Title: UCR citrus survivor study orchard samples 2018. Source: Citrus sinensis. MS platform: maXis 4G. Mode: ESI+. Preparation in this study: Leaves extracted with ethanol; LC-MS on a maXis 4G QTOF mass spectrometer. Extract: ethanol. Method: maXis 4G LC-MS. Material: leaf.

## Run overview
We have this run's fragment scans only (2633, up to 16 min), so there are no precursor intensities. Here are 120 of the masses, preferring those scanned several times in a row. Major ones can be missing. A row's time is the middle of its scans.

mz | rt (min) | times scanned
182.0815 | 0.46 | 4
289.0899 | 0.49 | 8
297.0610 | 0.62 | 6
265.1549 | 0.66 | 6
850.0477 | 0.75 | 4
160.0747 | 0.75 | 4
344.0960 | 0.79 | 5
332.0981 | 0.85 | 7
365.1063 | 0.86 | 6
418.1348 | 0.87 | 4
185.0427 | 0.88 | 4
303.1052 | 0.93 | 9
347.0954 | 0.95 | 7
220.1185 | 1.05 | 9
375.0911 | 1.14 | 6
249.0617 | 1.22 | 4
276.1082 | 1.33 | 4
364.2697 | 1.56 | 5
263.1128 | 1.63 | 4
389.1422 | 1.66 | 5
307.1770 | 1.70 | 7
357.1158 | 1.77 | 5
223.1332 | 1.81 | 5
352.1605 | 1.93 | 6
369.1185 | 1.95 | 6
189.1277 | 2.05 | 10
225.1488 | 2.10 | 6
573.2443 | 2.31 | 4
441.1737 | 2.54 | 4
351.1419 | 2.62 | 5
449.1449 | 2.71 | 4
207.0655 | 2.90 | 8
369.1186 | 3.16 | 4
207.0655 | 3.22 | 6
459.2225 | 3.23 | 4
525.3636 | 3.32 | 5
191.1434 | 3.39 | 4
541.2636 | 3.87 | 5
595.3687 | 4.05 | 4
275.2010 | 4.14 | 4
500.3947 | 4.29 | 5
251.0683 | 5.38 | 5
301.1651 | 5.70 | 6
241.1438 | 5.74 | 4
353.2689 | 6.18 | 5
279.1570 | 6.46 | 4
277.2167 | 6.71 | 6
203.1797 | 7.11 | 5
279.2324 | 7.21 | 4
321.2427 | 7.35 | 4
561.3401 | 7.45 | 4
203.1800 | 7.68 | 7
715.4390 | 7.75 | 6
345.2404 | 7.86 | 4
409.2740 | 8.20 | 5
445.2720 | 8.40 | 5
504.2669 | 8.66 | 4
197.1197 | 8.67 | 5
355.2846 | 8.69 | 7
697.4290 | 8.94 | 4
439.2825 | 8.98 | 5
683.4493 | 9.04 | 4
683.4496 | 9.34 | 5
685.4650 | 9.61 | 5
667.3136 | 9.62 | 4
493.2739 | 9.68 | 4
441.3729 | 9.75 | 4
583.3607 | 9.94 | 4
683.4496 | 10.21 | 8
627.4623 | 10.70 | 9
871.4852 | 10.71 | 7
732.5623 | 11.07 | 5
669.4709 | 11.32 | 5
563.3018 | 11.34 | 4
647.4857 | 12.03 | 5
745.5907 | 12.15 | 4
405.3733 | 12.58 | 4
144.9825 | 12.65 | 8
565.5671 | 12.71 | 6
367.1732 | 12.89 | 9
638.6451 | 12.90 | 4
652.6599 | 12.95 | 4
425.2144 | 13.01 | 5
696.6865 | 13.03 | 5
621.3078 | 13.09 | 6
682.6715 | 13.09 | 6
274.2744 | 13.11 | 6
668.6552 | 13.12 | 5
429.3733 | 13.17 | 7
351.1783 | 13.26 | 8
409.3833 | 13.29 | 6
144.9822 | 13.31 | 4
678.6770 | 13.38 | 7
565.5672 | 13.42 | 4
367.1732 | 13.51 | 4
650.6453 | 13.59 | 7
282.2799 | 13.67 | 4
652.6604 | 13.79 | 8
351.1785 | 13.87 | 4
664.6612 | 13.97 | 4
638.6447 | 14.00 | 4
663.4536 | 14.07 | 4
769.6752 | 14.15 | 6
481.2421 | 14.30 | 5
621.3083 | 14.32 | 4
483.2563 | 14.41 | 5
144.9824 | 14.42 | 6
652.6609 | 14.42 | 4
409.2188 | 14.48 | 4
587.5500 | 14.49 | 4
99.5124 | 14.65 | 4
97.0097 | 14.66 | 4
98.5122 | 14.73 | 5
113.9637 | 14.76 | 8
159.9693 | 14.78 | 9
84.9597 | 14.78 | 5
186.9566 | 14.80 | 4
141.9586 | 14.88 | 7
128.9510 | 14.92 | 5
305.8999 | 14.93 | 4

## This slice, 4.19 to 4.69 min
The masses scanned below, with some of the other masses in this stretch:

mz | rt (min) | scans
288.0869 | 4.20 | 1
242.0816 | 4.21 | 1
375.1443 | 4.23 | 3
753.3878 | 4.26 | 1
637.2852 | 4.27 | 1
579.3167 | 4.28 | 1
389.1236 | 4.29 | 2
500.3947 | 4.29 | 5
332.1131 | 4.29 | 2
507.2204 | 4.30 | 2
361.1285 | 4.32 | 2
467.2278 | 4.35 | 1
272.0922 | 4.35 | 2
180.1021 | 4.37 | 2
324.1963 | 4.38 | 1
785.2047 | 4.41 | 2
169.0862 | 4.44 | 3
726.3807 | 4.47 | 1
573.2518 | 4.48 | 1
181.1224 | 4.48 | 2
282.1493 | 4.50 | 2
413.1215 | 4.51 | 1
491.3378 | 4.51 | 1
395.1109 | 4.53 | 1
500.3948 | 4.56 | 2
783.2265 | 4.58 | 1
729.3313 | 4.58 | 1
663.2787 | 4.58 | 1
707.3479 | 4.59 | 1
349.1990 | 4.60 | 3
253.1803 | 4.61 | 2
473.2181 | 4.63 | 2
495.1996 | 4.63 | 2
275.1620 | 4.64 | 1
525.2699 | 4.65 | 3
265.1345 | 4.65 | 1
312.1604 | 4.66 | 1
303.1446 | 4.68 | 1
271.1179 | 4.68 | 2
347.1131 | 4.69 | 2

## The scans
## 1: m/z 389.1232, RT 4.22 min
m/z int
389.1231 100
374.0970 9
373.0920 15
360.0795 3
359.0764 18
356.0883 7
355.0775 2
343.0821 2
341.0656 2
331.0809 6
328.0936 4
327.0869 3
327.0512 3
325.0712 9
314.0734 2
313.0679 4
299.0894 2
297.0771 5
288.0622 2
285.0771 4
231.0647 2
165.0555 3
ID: Artemetin, COc1ccc(-c2oc3cc(OC)c(OC)c(O)c3c(=O)c2OC)cc1OC or a close isomer (C20H20O8, [M+H]+). Likely class: Flavonoids.
Structure candidates for C20H20O8 [M+H]+, most likely first:
- 12% Artemetin, COc1ccc(-c2oc3cc(OC)c(OC)c(O)c3c(=O)c2OC)cc1OC
- 88% none of these
Annotated peaks:
- m/z 165.0555 C9H9O3+
- m/z 231.0647 C13H11O4+ (loss of C7H10O4)
- m/z 285.0771 C16H13O5+ (loss of C4H8O3)
- m/z 288.0622 C15H12O6+•
- m/z 297.0771 C17H13O5+ (loss of C3H8O3)
- m/z 325.0712 C18H13O6+
- m/z 327.0512 C17H11O7+
- m/z 327.0869 C18H15O6+ (loss of C2H6O2)
- m/z 328.0936 C18H16O6+•
- m/z 331.0809 C17H15O7+ (loss of C3H6O)
- m/z 341.0656 C18H13O7+
- m/z 343.0821 C18H15O7+ (loss of C2H6O)
- m/z 356.0883 C19H16O7+•
- m/z 359.0764 C18H15O8+ (loss of C2H6)
- m/z 373.0920 C19H17O8+ (loss of CH4)
- m/z 389.1231 C20H21O8+ precursor

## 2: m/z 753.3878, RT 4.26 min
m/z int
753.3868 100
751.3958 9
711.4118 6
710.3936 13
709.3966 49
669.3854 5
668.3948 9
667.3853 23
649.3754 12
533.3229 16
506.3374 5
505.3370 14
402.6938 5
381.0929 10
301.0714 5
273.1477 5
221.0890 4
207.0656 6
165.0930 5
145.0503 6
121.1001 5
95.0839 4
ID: Neutral losses: CO2 to 709.3966, C3H2O3 to 667.3853.

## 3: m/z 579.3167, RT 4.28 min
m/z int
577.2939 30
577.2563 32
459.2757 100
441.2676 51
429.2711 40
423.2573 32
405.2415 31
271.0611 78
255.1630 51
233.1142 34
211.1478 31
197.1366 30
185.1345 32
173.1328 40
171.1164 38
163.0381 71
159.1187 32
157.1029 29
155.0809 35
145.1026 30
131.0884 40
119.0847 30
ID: Ion formula C31H47O10+; adduct and structure open.

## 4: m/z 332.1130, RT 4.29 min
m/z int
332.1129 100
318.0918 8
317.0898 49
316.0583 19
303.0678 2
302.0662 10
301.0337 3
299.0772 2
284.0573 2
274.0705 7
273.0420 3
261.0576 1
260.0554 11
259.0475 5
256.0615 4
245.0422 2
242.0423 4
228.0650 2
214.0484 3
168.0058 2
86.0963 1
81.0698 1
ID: Likely formula C17H17NO6 ([M+H]+, ion C17H18NO6+). Likely class: Quinolines and derivatives.
Annotated peaks:
- m/z 256.0615 C14H10NO4+ (loss of C3H8O2)
- m/z 260.0554 C13H10NO5+ (loss of C4H8O)
- m/z 274.0705 C14H12NO5+ (loss of C3H6O)
- m/z 302.0662 C15H12NO6+ (loss of C2H6)
- m/z 317.0898 C16H15NO6+•
- m/z 332.1129 C17H18NO6+ precursor

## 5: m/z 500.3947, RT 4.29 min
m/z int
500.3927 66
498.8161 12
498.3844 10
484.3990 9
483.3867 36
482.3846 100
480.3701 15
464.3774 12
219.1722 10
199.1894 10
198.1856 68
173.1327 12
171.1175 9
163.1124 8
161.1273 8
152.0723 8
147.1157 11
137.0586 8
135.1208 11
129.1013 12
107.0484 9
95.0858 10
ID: Ion formula C28H54NO6+; adduct and structure open.
Annotated peaks:
- m/z 95.0858 C7H11+
- m/z 107.0484 C7H7O+
- m/z 163.1124 C11H15O+
- m/z 171.1175 C13H15+
- m/z 173.1327 C13H17+
- m/z 198.1856 C12H24NO+
- m/z 482.3846 C28H52NO5+ (loss of H2O)
- m/z 500.3927 C28H54NO6+ precursor

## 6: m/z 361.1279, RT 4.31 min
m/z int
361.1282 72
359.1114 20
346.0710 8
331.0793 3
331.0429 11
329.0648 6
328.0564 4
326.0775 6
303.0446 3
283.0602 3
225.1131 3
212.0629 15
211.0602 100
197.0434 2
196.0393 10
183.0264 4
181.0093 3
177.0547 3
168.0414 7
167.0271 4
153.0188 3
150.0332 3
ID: Likely formula C19H20O7 ([M+H]+, ion C19H21O7+).
Annotated peaks:
- m/z 211.0602 C10H11O5+ (loss of C9H10O2)
- m/z 361.1282 C19H21O7+ precursor

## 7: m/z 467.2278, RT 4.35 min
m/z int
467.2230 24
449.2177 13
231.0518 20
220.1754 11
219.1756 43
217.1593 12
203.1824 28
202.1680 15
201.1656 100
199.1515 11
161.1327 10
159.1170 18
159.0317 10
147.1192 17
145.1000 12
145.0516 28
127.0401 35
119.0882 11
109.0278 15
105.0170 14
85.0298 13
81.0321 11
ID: Best ion formula, uncertain: C24H35O9+. This scan alone may not settle the call.

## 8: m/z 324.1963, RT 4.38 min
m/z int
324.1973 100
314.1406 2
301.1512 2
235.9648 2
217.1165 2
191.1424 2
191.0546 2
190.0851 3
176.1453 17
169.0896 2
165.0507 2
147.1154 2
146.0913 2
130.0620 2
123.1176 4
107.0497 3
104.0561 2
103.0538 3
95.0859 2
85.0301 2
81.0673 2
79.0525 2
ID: Best ion formula, uncertain: C21H26NO2+.

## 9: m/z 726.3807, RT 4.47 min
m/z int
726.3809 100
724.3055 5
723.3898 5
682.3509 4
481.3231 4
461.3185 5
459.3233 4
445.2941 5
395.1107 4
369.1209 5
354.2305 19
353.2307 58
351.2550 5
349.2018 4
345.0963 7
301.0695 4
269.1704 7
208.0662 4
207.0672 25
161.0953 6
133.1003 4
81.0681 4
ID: Likely formula C34H53N7O9 ([M+Na]+, ion C34H53N7NaO9+). This scan alone may not settle the call.
Annotated peaks:
- m/z 133.1003 C10H13+
- m/z 207.0672 C12H7N4+
- m/z 351.2550 C22H31N4+
- m/z 726.3809 C34H53N7NaO9+ precursor

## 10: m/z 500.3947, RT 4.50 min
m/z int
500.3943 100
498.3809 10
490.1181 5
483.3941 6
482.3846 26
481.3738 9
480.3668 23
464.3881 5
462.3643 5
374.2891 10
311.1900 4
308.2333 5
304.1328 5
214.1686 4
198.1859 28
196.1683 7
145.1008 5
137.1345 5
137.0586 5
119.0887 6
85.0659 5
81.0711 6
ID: Best ion formula, uncertain: C28H54NO6+.

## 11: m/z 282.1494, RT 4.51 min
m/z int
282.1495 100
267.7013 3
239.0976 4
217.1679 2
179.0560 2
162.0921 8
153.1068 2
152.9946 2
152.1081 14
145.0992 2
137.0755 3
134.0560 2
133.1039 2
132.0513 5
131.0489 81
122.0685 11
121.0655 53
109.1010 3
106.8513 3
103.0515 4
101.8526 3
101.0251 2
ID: Likely formula C18H19NO2 ([M+H]+, ion C18H20NO2+). This scan alone may not settle the call.
Annotated peaks:
- m/z 121.0655 C8H9O+ (loss of C10H11NO)
- m/z 131.0489 C9H7O+ (loss of C9H13NO)
- m/z 152.1081 C9H14NO+ (loss of C9H6O)
- m/z 162.0921 C10H12NO+ (loss of C8H8O)
- m/z 282.1495 C18H20NO2+ precursor

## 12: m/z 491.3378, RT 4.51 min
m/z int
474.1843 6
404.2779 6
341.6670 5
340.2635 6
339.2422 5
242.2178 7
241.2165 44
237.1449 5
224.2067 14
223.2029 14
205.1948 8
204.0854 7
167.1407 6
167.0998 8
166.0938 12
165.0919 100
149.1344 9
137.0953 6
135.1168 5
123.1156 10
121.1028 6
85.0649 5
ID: Best ion formula, uncertain: C29H47O6+.
Annotated peaks:
- m/z 85.0649 C5H9O+
- m/z 135.1168 C10H15+
- m/z 137.0953 C9H13O+
- m/z 165.0919 C10H13O2+
- m/z 205.1948 C15H25+
- m/z 241.2165 C15H29O2+

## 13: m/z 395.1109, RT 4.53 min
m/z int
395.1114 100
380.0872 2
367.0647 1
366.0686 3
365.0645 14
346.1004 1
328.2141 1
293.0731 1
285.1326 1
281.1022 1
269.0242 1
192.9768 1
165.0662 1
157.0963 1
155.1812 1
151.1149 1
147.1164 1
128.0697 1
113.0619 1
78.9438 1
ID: Likely formula C20H20O7 ([M+Na]+, ion C20H20NaO7+). This scan alone may not settle the call.
Annotated peaks:
- m/z 365.0645 C18H14NaO7+ (loss of C2H6)
- m/z 380.0872 C19H17NaO7+•
- m/z 395.1114 C20H20NaO7+ precursor

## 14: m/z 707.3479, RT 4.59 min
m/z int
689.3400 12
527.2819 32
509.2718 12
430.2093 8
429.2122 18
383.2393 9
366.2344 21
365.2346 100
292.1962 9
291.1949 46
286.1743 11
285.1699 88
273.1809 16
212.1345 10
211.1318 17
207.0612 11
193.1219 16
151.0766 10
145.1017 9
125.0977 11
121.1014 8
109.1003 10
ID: Small ions: 145.1017 C11H13+, 121.1014 C9H13+.

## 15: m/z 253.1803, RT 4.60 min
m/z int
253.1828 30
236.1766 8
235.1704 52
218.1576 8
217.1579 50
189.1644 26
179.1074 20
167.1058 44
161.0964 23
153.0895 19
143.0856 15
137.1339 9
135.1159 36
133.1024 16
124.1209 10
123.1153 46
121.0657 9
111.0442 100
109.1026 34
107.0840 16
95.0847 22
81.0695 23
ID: Ion formula C15H25O3+; adduct and structure open. This scan alone may not settle the call.

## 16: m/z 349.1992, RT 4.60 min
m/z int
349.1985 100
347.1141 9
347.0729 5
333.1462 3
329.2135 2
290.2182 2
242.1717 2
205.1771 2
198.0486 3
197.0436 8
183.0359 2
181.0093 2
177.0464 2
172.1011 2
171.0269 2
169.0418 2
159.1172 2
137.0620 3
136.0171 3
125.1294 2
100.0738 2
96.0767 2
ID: Small ions: 159.1172 C12H15+.

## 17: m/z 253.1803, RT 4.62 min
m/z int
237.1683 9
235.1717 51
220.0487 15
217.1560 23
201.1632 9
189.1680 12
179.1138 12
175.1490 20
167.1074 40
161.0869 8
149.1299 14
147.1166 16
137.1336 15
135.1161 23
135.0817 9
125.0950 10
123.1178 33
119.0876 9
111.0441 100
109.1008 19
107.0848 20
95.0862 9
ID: Ion formula C15H25O3+; adduct and structure open.
Annotated peaks:
- m/z 95.0862 C7H11+ (loss of C8H14O3)
- m/z 107.0848 C8H11+ (loss of C7H14O3)
- m/z 109.1008 C8H13+ (loss of C7H12O3)
- m/z 111.0441 C6H7O2+ (loss of C9H18O)
- m/z 123.1178 C9H15+ (loss of C6H10O3)
- m/z 135.1161 C10H15+ (loss of C5H10O3)
- m/z 137.1336 C10H17+ (loss of C5H8O3)
- m/z 147.1166 C11H15+ (loss of C4H10O3)
- m/z 167.1074 C10H15O2+ (loss of C5H10O)
- m/z 175.1490 C13H19+ (loss of C2H6O3)

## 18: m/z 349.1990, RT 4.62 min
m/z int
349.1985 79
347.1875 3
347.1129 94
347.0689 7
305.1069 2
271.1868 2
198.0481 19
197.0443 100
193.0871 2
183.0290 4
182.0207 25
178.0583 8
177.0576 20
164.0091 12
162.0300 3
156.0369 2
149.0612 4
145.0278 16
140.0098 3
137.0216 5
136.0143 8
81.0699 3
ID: Best ion formula, uncertain: C18H30NaO5+. The call may need more than this one scan.

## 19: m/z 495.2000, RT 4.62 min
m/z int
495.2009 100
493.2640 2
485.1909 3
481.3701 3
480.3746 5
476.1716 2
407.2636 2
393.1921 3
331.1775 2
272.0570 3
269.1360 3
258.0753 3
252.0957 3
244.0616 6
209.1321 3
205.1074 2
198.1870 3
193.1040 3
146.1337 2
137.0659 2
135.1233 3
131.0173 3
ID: Best ion formula, uncertain: C26H32NaO8+. This scan alone may not settle the call.

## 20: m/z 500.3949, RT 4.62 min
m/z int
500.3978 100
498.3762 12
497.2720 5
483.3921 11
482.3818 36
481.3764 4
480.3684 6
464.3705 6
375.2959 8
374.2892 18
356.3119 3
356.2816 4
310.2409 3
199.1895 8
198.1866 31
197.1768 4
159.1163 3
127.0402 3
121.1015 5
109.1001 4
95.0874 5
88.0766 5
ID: Best ion formula, uncertain: C28H54NO6+.

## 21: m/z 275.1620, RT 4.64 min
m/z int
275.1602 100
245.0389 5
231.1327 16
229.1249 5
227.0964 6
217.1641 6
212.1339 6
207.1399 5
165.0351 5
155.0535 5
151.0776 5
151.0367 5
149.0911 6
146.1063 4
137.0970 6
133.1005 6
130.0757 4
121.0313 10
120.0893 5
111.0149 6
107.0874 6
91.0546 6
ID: Small ions: 91.0546 C7H7+. Possible markers: 91.0546 (benzyl or tropylium).

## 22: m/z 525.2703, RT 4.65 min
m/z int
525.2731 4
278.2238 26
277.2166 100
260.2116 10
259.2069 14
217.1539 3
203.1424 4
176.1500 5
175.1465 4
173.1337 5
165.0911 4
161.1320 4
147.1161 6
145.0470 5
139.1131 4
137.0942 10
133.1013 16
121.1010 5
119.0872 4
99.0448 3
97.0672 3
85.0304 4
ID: Best ion formula, uncertain: C27H41O10+. This scan alone may not settle the call.
Annotated peaks:
- m/z 121.1010 C9H13+
- m/z 133.1013 C10H13+
- m/z 147.1161 C11H15+
- m/z 161.1320 C12H17+
- m/z 203.1424 C14H19O+
- m/z 259.2069 C18H27O+
- m/z 277.2166 C18H29O2+
- m/z 278.2238 C18H30O2+•
- m/z 525.2731 C27H41O10+ precursor

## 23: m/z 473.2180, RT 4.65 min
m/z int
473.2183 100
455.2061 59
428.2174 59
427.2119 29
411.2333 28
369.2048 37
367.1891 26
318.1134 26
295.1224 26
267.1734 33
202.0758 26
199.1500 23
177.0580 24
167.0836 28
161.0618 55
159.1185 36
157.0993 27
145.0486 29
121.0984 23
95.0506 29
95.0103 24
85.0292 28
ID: Ion formula C26H33O8+; adduct and structure open. This scan alone may not settle the call.

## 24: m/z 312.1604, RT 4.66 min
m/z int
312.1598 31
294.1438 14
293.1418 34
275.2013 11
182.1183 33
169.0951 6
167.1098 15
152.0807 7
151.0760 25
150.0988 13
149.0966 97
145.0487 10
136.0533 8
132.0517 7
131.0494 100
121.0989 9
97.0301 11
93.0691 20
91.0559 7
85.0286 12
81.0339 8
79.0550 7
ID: Best ion formula, uncertain: C19H22NO3+.
Annotated peaks:
- m/z 79.0550 C6H7+
- m/z 81.0339 C5H5O+
- m/z 85.0286 C4H5O2+
- m/z 93.0691 C7H9+
- m/z 131.0494 C9H7O+ (loss of C10H15NO2)
- m/z 149.0966 C10H13O+ (loss of C9H9NO2)
- m/z 151.0760 C9H11O2+ (loss of C10H11NO)
- m/z 182.1183 C10H16NO2+ (loss of C9H6O)
- m/z 293.1418 C19H19NO2+•
- m/z 312.1598 C19H22NO3+ precursor

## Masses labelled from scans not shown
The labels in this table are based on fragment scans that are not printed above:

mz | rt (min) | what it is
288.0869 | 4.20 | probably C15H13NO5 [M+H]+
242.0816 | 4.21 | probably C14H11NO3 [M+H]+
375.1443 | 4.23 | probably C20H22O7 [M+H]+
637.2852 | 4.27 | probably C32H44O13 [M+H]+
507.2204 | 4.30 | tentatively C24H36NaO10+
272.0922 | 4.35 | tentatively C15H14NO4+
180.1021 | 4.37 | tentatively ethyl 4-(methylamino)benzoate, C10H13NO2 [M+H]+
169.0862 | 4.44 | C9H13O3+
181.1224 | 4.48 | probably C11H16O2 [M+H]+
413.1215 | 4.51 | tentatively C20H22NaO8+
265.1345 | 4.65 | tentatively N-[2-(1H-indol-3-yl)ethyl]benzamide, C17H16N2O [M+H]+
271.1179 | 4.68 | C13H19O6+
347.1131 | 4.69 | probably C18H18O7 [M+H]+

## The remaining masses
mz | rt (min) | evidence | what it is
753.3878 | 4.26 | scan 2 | unknown
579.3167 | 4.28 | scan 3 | probably C31H47O10+
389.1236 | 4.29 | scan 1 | Artemetin or an isomer, C20H20O8 [M+H]+
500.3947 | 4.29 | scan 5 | C28H54NO6+
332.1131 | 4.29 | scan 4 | probably C17H17NO6 [M+H]+
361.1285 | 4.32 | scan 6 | probably C19H20O7 [M+H]+
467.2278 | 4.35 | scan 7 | tentatively C24H35O9+
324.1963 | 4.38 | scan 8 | tentatively C21H26NO2+
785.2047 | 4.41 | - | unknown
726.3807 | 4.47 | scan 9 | probably C34H53N7O9 [M+Na]+
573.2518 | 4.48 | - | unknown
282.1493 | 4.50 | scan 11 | probably C18H19NO2 [M+H]+
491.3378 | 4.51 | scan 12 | tentatively C29H47O6+
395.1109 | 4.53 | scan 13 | probably C20H20O7 [M+Na]+
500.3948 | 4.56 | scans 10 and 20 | tentatively C28H54NO6+
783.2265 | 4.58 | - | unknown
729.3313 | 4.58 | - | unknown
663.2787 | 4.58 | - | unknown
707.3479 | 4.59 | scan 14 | unknown
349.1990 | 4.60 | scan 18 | tentatively C18H30NaO5+
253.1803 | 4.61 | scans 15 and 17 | probably C15H25O3+
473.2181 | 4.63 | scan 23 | probably C26H33O8+
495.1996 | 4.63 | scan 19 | tentatively C26H32NaO8+
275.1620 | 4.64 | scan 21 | unknown
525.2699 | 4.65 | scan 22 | tentatively C27H41O10+
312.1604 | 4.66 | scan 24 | tentatively C19H22NO3+
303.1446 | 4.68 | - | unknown